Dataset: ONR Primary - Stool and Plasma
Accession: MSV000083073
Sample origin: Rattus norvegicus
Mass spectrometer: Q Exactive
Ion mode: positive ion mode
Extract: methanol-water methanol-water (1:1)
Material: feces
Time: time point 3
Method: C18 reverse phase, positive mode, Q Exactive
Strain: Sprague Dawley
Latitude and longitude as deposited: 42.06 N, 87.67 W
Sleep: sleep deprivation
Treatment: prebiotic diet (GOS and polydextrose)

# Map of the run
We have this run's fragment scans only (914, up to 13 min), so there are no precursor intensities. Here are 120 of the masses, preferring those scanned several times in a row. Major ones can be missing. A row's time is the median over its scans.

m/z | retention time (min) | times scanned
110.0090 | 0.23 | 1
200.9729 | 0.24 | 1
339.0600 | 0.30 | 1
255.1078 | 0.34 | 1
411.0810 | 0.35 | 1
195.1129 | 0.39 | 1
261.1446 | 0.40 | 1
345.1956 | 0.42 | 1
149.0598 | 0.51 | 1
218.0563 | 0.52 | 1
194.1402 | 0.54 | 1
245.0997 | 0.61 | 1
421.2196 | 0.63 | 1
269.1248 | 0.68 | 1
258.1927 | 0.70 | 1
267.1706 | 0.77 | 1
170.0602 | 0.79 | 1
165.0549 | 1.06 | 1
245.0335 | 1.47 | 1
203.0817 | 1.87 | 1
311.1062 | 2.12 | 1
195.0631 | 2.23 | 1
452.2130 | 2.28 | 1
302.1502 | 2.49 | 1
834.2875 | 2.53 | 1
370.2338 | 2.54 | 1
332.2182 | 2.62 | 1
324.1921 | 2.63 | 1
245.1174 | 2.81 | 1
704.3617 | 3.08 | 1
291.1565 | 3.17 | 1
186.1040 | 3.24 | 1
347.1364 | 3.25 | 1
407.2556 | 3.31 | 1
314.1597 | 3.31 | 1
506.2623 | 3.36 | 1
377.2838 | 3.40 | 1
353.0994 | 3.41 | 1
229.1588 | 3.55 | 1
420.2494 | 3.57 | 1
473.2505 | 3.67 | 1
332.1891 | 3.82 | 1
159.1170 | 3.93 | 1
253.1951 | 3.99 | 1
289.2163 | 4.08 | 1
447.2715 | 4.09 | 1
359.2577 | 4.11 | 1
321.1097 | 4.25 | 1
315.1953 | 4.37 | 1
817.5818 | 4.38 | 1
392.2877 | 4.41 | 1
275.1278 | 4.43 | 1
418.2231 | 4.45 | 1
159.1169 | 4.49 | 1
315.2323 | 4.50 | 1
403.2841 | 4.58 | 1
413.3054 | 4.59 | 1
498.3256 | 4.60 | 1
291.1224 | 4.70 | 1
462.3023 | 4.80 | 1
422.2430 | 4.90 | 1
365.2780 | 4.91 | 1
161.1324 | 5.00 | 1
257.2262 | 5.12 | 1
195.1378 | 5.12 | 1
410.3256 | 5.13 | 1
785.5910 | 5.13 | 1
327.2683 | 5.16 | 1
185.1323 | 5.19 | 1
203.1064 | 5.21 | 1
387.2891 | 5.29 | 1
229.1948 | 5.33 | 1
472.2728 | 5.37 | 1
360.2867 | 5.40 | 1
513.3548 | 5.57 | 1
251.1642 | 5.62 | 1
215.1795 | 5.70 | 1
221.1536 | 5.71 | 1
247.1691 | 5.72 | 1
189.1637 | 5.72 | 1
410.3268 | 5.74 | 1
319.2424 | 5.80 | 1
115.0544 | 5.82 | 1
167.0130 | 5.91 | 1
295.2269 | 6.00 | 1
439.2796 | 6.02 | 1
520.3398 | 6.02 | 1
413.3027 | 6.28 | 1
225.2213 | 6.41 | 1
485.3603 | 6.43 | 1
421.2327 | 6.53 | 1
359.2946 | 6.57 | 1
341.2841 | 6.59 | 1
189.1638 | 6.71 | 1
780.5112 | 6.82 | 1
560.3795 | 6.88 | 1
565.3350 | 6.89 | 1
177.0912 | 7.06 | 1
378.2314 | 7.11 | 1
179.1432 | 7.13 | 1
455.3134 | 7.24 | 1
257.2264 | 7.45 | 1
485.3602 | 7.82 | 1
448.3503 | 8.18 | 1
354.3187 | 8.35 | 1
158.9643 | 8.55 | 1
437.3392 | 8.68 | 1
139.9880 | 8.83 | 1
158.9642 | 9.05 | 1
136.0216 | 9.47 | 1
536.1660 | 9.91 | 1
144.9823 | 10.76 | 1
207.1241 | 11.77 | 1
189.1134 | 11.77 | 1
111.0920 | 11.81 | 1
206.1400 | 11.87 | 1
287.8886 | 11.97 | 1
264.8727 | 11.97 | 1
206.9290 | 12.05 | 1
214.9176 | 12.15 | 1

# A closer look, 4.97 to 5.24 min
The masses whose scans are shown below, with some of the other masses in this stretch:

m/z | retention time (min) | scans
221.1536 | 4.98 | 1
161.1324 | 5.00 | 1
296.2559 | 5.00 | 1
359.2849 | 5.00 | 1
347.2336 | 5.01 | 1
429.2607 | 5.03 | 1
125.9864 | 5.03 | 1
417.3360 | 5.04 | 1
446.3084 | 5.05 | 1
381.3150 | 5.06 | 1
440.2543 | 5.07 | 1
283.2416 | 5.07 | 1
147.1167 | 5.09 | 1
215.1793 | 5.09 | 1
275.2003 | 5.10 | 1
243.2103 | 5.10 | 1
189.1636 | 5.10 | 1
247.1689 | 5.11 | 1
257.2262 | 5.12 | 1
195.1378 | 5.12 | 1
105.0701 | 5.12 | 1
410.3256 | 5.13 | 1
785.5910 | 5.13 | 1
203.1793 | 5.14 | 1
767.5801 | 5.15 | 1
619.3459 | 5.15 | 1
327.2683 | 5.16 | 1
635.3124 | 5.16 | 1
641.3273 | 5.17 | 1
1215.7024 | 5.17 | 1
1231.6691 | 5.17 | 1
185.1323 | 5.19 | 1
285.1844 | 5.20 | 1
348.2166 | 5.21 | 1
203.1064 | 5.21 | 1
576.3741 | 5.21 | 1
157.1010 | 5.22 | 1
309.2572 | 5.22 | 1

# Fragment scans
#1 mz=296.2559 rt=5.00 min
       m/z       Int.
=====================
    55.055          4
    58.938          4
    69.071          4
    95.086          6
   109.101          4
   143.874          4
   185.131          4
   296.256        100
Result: Reads as inorganic or metal-containing ion. This scan alone may not settle the call.

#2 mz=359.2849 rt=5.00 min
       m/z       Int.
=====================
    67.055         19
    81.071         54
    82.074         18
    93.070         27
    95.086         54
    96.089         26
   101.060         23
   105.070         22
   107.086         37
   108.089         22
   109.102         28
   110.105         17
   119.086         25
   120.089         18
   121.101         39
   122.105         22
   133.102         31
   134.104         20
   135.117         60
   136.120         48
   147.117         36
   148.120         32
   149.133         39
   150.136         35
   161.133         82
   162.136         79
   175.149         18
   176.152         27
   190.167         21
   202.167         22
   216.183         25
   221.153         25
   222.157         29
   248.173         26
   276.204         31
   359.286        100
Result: Small ions: 149.133 C11H17+, 147.117 C11H15+, 135.117 C10H15+, 133.102 C10H13+, 121.101 C9H13+, 119.086 C9H11+, 109.102 C8H13+, 107.086 C8H11+, 105.070 C8H9+, 101.060 C5H9O2+, 95.086 C7H11+, 93.070 C7H9+, 81.071 C6H9+, 67.055 C5H7+.

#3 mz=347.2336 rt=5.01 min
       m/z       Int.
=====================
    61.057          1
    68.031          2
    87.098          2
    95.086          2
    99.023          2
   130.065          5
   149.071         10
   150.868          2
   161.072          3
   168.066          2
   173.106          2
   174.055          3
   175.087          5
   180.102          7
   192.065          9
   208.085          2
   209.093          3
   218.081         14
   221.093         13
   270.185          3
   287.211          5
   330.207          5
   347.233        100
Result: Ion C20H31N2O3+, likely [M+H]+ of C20H30N2O3; structure open.
Peak formulas, by exact mass:
- m/z 347.233 C20H31N2O3+ precursor
- m/z 330.207 C20H28NO3+
- m/z 221.093 C11H13N2O3+
- m/z 218.081 C12H12NO3+
- m/z 209.093 C10H13N2O3+
- m/z 208.085 C10H12N2O3+•
- m/z 192.065 C10H10NO3+
- m/z 180.102 C10H14NO2+
- m/z 175.087 C10H11N2O+
- m/z 174.055 C10H8NO2+
- m/z 168.066 C8H10NO3+
- m/z 161.072 C9H9N2O+
- m/z 149.071 C8H9N2O+
- m/z 130.065 C9H8N+
- m/z 95.086 C7H11+

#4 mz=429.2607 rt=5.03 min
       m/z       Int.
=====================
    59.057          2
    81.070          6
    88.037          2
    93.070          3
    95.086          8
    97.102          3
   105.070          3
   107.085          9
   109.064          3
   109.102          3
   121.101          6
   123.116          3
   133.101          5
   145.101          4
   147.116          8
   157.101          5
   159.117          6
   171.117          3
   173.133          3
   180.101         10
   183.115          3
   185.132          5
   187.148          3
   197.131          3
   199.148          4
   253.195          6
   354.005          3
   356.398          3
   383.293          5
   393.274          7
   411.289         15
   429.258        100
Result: Small ions: 173.133 C13H17+, 171.117 C13H15+, 159.117 C12H15+, 121.101 C9H13+, 109.102 C8H13+, 107.085 C8H11+, 105.070 C8H9+, 97.102 C7H13+, 95.086 C7H11+, 93.070 C7H9+, 81.070 C6H9+.

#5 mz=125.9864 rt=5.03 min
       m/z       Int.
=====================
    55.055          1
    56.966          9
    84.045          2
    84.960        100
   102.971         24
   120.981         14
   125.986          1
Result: Reads as calcium adduct ion (CaC3H4NO2+).

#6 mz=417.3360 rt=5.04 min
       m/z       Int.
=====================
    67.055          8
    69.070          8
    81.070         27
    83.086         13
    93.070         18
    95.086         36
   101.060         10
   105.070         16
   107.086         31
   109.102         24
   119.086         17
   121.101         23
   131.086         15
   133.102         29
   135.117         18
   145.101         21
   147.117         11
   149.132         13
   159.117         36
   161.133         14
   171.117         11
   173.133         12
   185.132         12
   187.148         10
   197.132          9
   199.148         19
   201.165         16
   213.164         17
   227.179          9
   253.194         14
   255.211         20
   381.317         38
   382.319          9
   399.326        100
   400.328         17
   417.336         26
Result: The ion is C27H45O3+. Class: Steroids and steroid derivatives.
Peak formulas, by exact mass:
- m/z 417.336 C27H45O3+ precursor
- m/z 399.326 C27H43O2+
- m/z 381.317 C27H41O+
- m/z 255.211 C19H27+
- m/z 227.179 C17H23+
- m/z 213.164 C16H21+
- m/z 201.165 C15H21+
- m/z 199.148 C15H19+
- m/z 187.148 C14H19+
- m/z 185.132 C14H17+
- m/z 173.133 C13H17+
- m/z 171.117 C13H15+
- m/z 161.133 C12H17+
- m/z 159.117 C12H15+
- m/z 149.132 C11H17+
- m/z 147.117 C11H15+
- m/z 145.101 C11H13+
- m/z 135.117 C10H15+
- m/z 133.102 C10H13+
- m/z 131.086 C10H11+
- m/z 121.101 C9H13+
- m/z 119.086 C9H11+
- m/z 109.102 C8H13+
- m/z 107.086 C8H11+
- m/z 105.070 C8H9+
- m/z 101.060 C5H9O2+
- m/z 95.086 C7H11+
- m/z 93.070 C7H9+
- m/z 83.086 C6H11+
- m/z 81.070 C6H9+
- m/z 69.070 C5H9+
- m/z 67.055 C5H7+

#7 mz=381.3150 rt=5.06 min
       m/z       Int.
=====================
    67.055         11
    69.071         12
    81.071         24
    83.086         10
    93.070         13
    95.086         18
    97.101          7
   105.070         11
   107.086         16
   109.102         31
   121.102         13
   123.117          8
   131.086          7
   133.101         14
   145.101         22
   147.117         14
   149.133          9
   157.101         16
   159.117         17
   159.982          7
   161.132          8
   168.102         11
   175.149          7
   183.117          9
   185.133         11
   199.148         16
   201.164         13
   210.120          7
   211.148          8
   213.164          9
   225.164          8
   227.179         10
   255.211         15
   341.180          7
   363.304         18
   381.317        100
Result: The ion is C27H41O+. Class: Steroids and steroid derivatives.
Peak formulas, by exact mass:
- m/z 381.317 C27H41O+ precursor
- m/z 363.304 C27H39+
- m/z 255.211 C19H27+
- m/z 227.179 C17H23+
- m/z 225.164 C17H21+
- m/z 213.164 C16H21+
- m/z 211.148 C16H19+
- m/z 201.164 C15H21+
- m/z 199.148 C15H19+
- m/z 185.133 C14H17+
- m/z 183.117 C14H15+
- m/z 175.149 C13H19+
- m/z 159.117 C12H15+
- m/z 157.101 C12H13+
- m/z 149.133 C11H17+
- m/z 147.117 C11H15+
- m/z 145.101 C11H13+
- m/z 133.101 C10H13+
- m/z 131.086 C10H11+
- m/z 123.117 C9H15+
- m/z 121.102 C9H13+
- m/z 109.102 C8H13+
- m/z 107.086 C8H11+
- m/z 105.070 C8H9+
- m/z 97.101 C7H13+
- m/z 95.086 C7H11+
- m/z 93.070 C7H9+
- m/z 83.086 C6H11+
- m/z 81.071 C6H9+
- m/z 69.071 C5H9+
- m/z 67.055 C5H7+

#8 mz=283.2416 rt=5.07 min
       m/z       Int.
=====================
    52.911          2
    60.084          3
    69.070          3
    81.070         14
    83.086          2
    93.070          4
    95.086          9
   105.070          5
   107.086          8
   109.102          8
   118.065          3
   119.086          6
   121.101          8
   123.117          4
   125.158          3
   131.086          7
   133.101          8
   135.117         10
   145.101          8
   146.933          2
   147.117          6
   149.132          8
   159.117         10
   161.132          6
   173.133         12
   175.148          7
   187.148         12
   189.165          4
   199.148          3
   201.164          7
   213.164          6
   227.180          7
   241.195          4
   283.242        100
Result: The ion is C21H31+.
Peak formulas, by exact mass:
- m/z 283.242 C21H31+ precursor
- m/z 227.180 C17H23+
- m/z 213.164 C16H21+
- m/z 201.164 C15H21+
- m/z 199.148 C15H19+
- m/z 189.165 C14H21+
- m/z 187.148 C14H19+
- m/z 175.148 C13H19+
- m/z 173.133 C13H17+
- m/z 161.132 C12H17+
- m/z 159.117 C12H15+
- m/z 149.132 C11H17+
- m/z 147.117 C11H15+
- m/z 145.101 C11H13+
- m/z 135.117 C10H15+
- m/z 133.101 C10H13+
- m/z 131.086 C10H11+
- m/z 123.117 C9H15+
- m/z 121.101 C9H13+
- m/z 119.086 C9H11+
- m/z 109.102 C8H13+
- m/z 107.086 C8H11+
- m/z 105.070 C8H9+
- m/z 95.086 C7H11+
- m/z 93.070 C7H9+
- m/z 83.086 C6H11+
- m/z 81.070 C6H9+
- m/z 69.070 C5H9+
Chance of each structure for C21H34O2 [M+H-2H2O]+:
- 23% C=CC1CCC2C3C(O)CC4CC(O)CCC4(C)C3CCC12C
- 10% C=CC1CCC2C3CCC4CC(O)CCC4(C)C3CC(O)C12C
- 4% C=CC1CCC2(O)C3CCC4CC(O)CCC4(C)C3CCC12C
- 63% something else

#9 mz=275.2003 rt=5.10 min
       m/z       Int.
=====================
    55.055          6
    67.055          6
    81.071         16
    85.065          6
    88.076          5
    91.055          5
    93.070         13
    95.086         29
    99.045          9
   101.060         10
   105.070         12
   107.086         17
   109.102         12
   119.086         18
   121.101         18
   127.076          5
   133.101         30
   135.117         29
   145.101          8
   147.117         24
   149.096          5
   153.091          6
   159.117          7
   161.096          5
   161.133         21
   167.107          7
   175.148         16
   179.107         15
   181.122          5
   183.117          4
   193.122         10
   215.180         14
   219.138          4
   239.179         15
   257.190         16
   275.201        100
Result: The ion is C18H27O2+.
Peak formulas, by exact mass:
- m/z 275.201 C18H27O2+ precursor
- m/z 257.190 C18H25O+
- m/z 239.179 C18H23+
- m/z 219.138 C14H19O2+
- m/z 215.180 C16H23+
- m/z 193.122 C12H17O2+
- m/z 181.122 C11H17O2+
- m/z 179.107 C11H15O2+
- m/z 175.148 C13H19+
- m/z 167.107 C10H15O2+
- m/z 161.133 C12H17+
- m/z 161.096 C11H13O+
- m/z 159.117 C12H15+
- m/z 153.091 C9H13O2+
- m/z 149.096 C10H13O+
- m/z 147.117 C11H15+
- m/z 145.101 C11H13+
- m/z 135.117 C10H15+
- m/z 133.101 C10H13+
- m/z 127.076 C7H11O2+
- m/z 121.101 C9H13+
- m/z 119.086 C9H11+
- m/z 109.102 C8H13+
- m/z 107.086 C8H11+
- m/z 105.070 C8H9+
- m/z 101.060 C5H9O2+
- m/z 99.045 C5H7O2+
- m/z 95.086 C7H11+
- m/z 93.070 C7H9+
- m/z 91.055 C7H7+
- m/z 85.065 C5H9O+
- m/z 81.071 C6H9+
- m/z 67.055 C5H7+
- m/z 55.055 C4H7+

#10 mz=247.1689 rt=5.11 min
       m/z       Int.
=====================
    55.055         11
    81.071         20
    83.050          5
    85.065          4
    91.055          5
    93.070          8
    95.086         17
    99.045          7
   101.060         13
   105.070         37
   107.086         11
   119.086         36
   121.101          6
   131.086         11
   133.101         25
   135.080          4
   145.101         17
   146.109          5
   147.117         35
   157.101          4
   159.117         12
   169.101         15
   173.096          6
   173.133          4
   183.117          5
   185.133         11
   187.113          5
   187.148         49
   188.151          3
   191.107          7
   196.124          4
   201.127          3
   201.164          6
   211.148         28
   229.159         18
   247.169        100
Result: The ion is C16H23O2+.
Peak formulas, by exact mass:
- m/z 247.169 C16H23O2+ precursor
- m/z 229.159 C16H21O+
- m/z 211.148 C16H19+
- m/z 201.164 C15H21+
- m/z 201.127 C14H17O+
- m/z 191.107 C12H15O2+
- m/z 187.148 C14H19+
- m/z 187.113 C13H15O+
- m/z 185.133 C14H17+
- m/z 183.117 C14H15+
- m/z 173.133 C13H17+
- m/z 173.096 C12H13O+
- m/z 169.101 C13H13+
- m/z 159.117 C12H15+
- m/z 157.101 C12H13+
- m/z 147.117 C11H15+
- m/z 145.101 C11H13+
- m/z 135.080 C9H11O+
- m/z 133.101 C10H13+
- m/z 131.086 C10H11+
- m/z 121.101 C9H13+
- m/z 119.086 C9H11+
- m/z 107.086 C8H11+
- m/z 105.070 C8H9+
- m/z 101.060 C5H9O2+
- m/z 99.045 C5H7O2+
- m/z 95.086 C7H11+
- m/z 93.070 C7H9+
- m/z 91.055 C7H7+
- m/z 85.065 C5H9O+
- m/z 83.050 C5H7O+
- m/z 81.071 C6H9+
- m/z 55.055 C4H7+

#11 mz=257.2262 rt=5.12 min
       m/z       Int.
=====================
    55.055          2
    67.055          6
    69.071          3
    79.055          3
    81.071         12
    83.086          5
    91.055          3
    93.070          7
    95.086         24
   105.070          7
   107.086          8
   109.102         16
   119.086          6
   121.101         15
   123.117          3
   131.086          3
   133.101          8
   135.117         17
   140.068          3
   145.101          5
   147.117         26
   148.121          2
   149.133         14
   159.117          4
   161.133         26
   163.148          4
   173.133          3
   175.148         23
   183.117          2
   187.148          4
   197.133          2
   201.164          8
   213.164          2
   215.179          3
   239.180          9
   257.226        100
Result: The ion is C19H29+. Class: Steroids and steroid derivatives.
Peak formulas, by exact mass:
- m/z 257.226 C19H29+ precursor
- m/z 215.179 C16H23+
- m/z 213.164 C16H21+
- m/z 201.164 C15H21+
- m/z 187.148 C14H19+
- m/z 175.148 C13H19+
- m/z 173.133 C13H17+
- m/z 163.148 C12H19+
- m/z 161.133 C12H17+
- m/z 159.117 C12H15+
- m/z 149.133 C11H17+
- m/z 147.117 C11H15+
- m/z 145.101 C11H13+
- m/z 135.117 C10H15+
- m/z 133.101 C10H13+
- m/z 131.086 C10H11+
- m/z 123.117 C9H15+
- m/z 121.101 C9H13+
- m/z 119.086 C9H11+
- m/z 109.102 C8H13+
- m/z 107.086 C8H11+
- m/z 105.070 C8H9+
- m/z 95.086 C7H11+
- m/z 93.070 C7H9+
- m/z 91.055 C7H7+
- m/z 83.086 C6H11+
- m/z 81.071 C6H9+
- m/z 79.055 C6H7+
- m/z 69.071 C5H9+
- m/z 67.055 C5H7+
- m/z 55.055 C4H7+
Chance of each structure:
- 17% Androstane-3,17-diol, CC12CCC3C(CCC4CC(O)CCC43C)C1CCC2O as [M+H-2H2O]+
- 9% CC12CCCC1C1CC=C3CC(O)CCC3(C)C1CC2 as [M+H-H2O]+
- 9% CC12CCCC=C1CCC1C2CCC2(C)C(O)CCC12 as [M+H-H2O]+
- 65% something else

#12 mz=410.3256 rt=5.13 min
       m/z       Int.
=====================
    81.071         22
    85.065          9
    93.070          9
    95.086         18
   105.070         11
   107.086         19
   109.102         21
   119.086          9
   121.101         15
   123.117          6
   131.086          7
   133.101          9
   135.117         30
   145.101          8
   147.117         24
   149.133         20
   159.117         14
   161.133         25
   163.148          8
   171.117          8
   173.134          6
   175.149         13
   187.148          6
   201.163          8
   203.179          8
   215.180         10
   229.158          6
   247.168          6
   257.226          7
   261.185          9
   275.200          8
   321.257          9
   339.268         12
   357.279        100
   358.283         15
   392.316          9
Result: [M+NH4]+ of C24H40O4; probably Deoxycholic acid, CC(CCC(=O)O)C1CCC2C3CCC4CC(O)CCC4(C)C3CC(O)C12C or a near isomer. Class: Steroids and steroid derivatives.
Peak formulas, by exact mass:
- m/z 392.316 C24H42NO3+
- m/z 357.279 C24H37O2+
- m/z 215.180 C16H23+
- m/z 175.149 C13H19+
- m/z 173.134 C13H17+
- m/z 171.117 C13H15+
- m/z 163.148 C12H19+
- m/z 161.133 C12H17+
- m/z 159.117 C12H15+
- m/z 149.133 C11H17+
- m/z 147.117 C11H15+
- m/z 145.101 C11H13+
- m/z 135.117 C10H15+
- m/z 133.101 C10H13+
- m/z 131.086 C10H11+
- m/z 123.117 C9H15+
- m/z 121.101 C9H13+
- m/z 119.086 C9H11+
- m/z 109.102 C8H13+
- m/z 107.086 C8H11+
- m/z 105.070 C8H9+
- m/z 95.086 C7H11+
- m/z 93.070 C7H9+
- m/z 85.065 C5H9O+
- m/z 81.071 C6H9+
Chance of each structure for C24H40O4 [M+NH4]+:
- 25% Deoxycholic acid, CC(CCC(=O)O)C1CCC2C3CCC4CC(O)CCC4(C)C3CC(O)C12C
- 8% Hyodeoxycholic acid, CC(CCC(=O)O)C1CCC2C3CC(O)C4CC(O)CCC4(C)C3CCC12C
- 8% ChenoDeoxyCholic acid, CC(CCC(=O)O)C1CCC2C3C(O)CC4CC(O)CCC4(C)C3CCC12C
- 4% CC(CCC(=O)O)C1CCC2C3CCC4CC(O)CCC4(C)C3C(O)CC12C
- 4% 11beta,12beta-Dihydroxy-5beta-cholan-24-oic Acid, CC(CCC(=O)O)C1CCC2C3CCC4CCCCC4(C)C3C(O)C(O)C12C
- 51% something else

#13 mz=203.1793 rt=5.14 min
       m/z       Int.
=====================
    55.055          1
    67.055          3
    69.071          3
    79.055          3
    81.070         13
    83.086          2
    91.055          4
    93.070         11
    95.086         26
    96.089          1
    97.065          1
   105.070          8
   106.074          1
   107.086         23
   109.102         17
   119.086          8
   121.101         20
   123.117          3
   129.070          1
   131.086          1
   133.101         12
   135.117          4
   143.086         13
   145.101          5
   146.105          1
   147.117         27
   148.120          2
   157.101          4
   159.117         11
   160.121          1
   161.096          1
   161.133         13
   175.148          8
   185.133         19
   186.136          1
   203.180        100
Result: The ion is C15H23+.
Peak formulas, by exact mass:
- m/z 203.180 C15H23+ precursor
- m/z 175.148 C13H19+
- m/z 161.133 C12H17+
- m/z 159.117 C12H15+
- m/z 147.117 C11H15+
- m/z 145.101 C11H13+
- m/z 135.117 C10H15+
- m/z 133.101 C10H13+
- m/z 131.086 C10H11+
- m/z 123.117 C9H15+
- m/z 121.101 C9H13+
- m/z 119.086 C9H11+
- m/z 109.102 C8H13+
- m/z 107.086 C8H11+
- m/z 105.070 C8H9+
- m/z 95.086 C7H11+
- m/z 93.070 C7H9+
- m/z 91.055 C7H7+
- m/z 83.086 C6H11+
- m/z 81.070 C6H9+
- m/z 79.055 C6H7+
- m/z 69.071 C5H9+
- m/z 67.055 C5H7+
- m/z 55.055 C4H7+

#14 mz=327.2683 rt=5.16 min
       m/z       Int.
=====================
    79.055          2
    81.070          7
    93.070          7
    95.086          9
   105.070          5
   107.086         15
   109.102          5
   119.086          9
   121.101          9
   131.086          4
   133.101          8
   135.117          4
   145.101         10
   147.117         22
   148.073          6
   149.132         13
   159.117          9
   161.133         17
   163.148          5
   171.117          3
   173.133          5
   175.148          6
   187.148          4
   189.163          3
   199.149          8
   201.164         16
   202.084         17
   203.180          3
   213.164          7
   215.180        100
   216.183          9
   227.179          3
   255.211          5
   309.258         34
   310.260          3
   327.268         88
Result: The ion is C23H35O+. Class: Steroids and steroid derivatives.
Peak formulas, by exact mass:
- m/z 327.268 C23H35O+ precursor
- m/z 309.258 C23H33+
- m/z 255.211 C19H27+
- m/z 215.180 C16H23+
- m/z 213.164 C16H21+
- m/z 201.164 C15H21+
- m/z 199.149 C15H19+
- m/z 187.148 C14H19+
- m/z 175.148 C13H19+
- m/z 173.133 C13H17+
- m/z 163.148 C12H19+
- m/z 161.133 C12H17+
- m/z 159.117 C12H15+
- m/z 149.132 C11H17+
- m/z 147.117 C11H15+
- m/z 145.101 C11H13+
- m/z 133.101 C10H13+
- m/z 121.101 C9H13+
- m/z 119.086 C9H11+
- m/z 109.102 C8H13+
- m/z 107.086 C8H11+
- m/z 105.070 C8H9+
- m/z 95.086 C7H11+
- m/z 93.070 C7H9+
- m/z 81.070 C6H9+

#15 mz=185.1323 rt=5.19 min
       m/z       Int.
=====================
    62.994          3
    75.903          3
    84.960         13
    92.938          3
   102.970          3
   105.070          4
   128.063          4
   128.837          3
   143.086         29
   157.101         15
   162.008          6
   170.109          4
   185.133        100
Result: The ion is C14H17+.
Peak formulas, by exact mass:
- m/z 185.133 C14H17+ precursor
- m/z 170.109 C13H14+•
- m/z 157.101 C12H13+
- m/z 143.086 C11H11+
- m/z 128.063 C10H8+•
- m/z 105.070 C8H9+

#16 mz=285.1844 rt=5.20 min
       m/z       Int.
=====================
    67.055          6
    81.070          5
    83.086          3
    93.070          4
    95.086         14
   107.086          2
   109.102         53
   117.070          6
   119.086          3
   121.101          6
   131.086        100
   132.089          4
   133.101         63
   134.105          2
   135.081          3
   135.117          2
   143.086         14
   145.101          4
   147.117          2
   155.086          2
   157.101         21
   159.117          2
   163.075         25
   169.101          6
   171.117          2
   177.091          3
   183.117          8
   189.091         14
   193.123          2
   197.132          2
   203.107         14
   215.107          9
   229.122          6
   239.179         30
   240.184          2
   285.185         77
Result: The ion is C19H25O2+.
Peak formulas, by exact mass:
- m/z 285.185 C19H25O2+ precursor
- m/z 239.179 C18H23+
- m/z 229.122 C15H17O2+
- m/z 215.107 C14H15O2+
- m/z 203.107 C13H15O2+
- m/z 189.091 C12H13O2+
- m/z 183.117 C14H15+
- m/z 169.101 C13H13+
- m/z 163.075 C10H11O2+
- m/z 157.101 C12H13+
- m/z 145.101 C11H13+
- m/z 143.086 C11H11+
- m/z 133.101 C10H13+
- m/z 131.086 C10H11+
- m/z 121.101 C9H13+
- m/z 117.070 C9H9+
- m/z 109.102 C8H13+
- m/z 95.086 C7H11+
- m/z 81.070 C6H9+
- m/z 67.055 C5H7+

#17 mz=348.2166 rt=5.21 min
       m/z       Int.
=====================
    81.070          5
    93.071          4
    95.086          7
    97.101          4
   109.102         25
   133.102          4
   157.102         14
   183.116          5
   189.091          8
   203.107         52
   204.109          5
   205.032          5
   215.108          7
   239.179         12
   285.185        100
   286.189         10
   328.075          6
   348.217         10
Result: Ion C20H30NO4+, likely [M+NH4]+ of C20H26O4; structure open. Class: Prenol lipids.
Peak formulas, by exact mass:
- m/z 348.217 C20H30NO4+ precursor
- m/z 285.185 C19H25O2+
- m/z 215.108 C14H15O2+
- m/z 203.107 C13H15O2+
- m/z 189.091 C12H13O2+
- m/z 157.102 C12H13+
- m/z 133.102 C10H13+
- m/z 109.102 C8H13+
- m/z 95.086 C7H11+
- m/z 81.070 C6H9+
Chance of each structure for C20H26O4 [M+NH4]+:
- 36% CC(C(=O)O)c1ccc2c(c1)CCC1C(C)(C(=O)O)CCCC21C
- 64% something else

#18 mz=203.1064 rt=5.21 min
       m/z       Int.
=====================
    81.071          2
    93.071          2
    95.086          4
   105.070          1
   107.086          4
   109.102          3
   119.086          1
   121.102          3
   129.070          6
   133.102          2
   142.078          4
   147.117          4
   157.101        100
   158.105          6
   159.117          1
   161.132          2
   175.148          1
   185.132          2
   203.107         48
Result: The ion is C13H15O2+.
Peak formulas, by exact mass:
- m/z 203.107 C13H15O2+ precursor
- m/z 157.101 C12H13+
- m/z 129.070 C10H9+

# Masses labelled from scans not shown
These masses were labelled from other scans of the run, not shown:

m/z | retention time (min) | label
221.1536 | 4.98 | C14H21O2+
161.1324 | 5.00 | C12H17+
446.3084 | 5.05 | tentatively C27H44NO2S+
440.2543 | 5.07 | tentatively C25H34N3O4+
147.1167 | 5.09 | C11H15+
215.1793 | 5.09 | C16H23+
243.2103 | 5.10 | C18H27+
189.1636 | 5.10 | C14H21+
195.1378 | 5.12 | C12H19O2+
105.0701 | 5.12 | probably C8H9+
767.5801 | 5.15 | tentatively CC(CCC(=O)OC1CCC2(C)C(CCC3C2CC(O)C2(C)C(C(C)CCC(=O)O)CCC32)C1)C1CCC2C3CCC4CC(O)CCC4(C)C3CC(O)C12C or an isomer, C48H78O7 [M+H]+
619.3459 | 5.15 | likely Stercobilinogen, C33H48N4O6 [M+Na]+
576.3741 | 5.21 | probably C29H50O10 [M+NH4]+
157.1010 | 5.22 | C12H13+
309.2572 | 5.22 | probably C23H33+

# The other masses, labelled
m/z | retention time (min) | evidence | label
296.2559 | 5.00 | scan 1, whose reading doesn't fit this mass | no label
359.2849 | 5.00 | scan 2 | no label
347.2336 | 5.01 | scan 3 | probably C20H30N2O3 [M+H]+
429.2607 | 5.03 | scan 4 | no label
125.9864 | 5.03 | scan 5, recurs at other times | probably a calcium adduct ion (perhaps background, or a peak's tail)
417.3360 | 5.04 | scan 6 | C27H45O3+
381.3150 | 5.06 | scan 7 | C27H41O+
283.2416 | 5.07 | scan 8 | C21H31+
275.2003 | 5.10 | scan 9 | C18H27O2+
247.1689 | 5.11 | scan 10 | C16H23O2+
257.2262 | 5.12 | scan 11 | C19H29+
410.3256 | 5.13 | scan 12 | likely Deoxycholic acid or an isomer, C24H40O4 [M+NH4]+
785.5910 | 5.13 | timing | probably [2M+H]+ of the molecule that gives 410.3256 (likely Deoxycholic acid or an isomer)
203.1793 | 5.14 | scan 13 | C15H23+
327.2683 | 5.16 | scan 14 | C23H35O+
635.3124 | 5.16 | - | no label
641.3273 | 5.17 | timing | probably [M+2Na-H]+ of the molecule that gives 619.3459 (likely Stercobilinogen)
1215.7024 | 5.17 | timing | probably [2M+Na]+ of the molecule that gives 619.3459 (likely Stercobilinogen)
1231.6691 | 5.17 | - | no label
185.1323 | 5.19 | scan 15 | C14H17+
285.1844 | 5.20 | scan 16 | C19H25O2+
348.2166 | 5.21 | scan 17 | probably C20H26O4 [M+NH4]+
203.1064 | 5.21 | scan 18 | C13H15O2+

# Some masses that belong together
- At 5.13 min, 2 masses probably come from one molecule, likely Deoxycholic acid or an isomer (C24H40O4): 410.3256 [M+NH4]+ and 785.5910 [2M+H]+.
- At 5.15 min, 3 masses probably come from one molecule, likely Stercobilinogen (C33H48N4O6): 619.3459 [M+Na]+, 641.3273 [M+2Na-H]+ and 1215.7024 [2M+Na]+.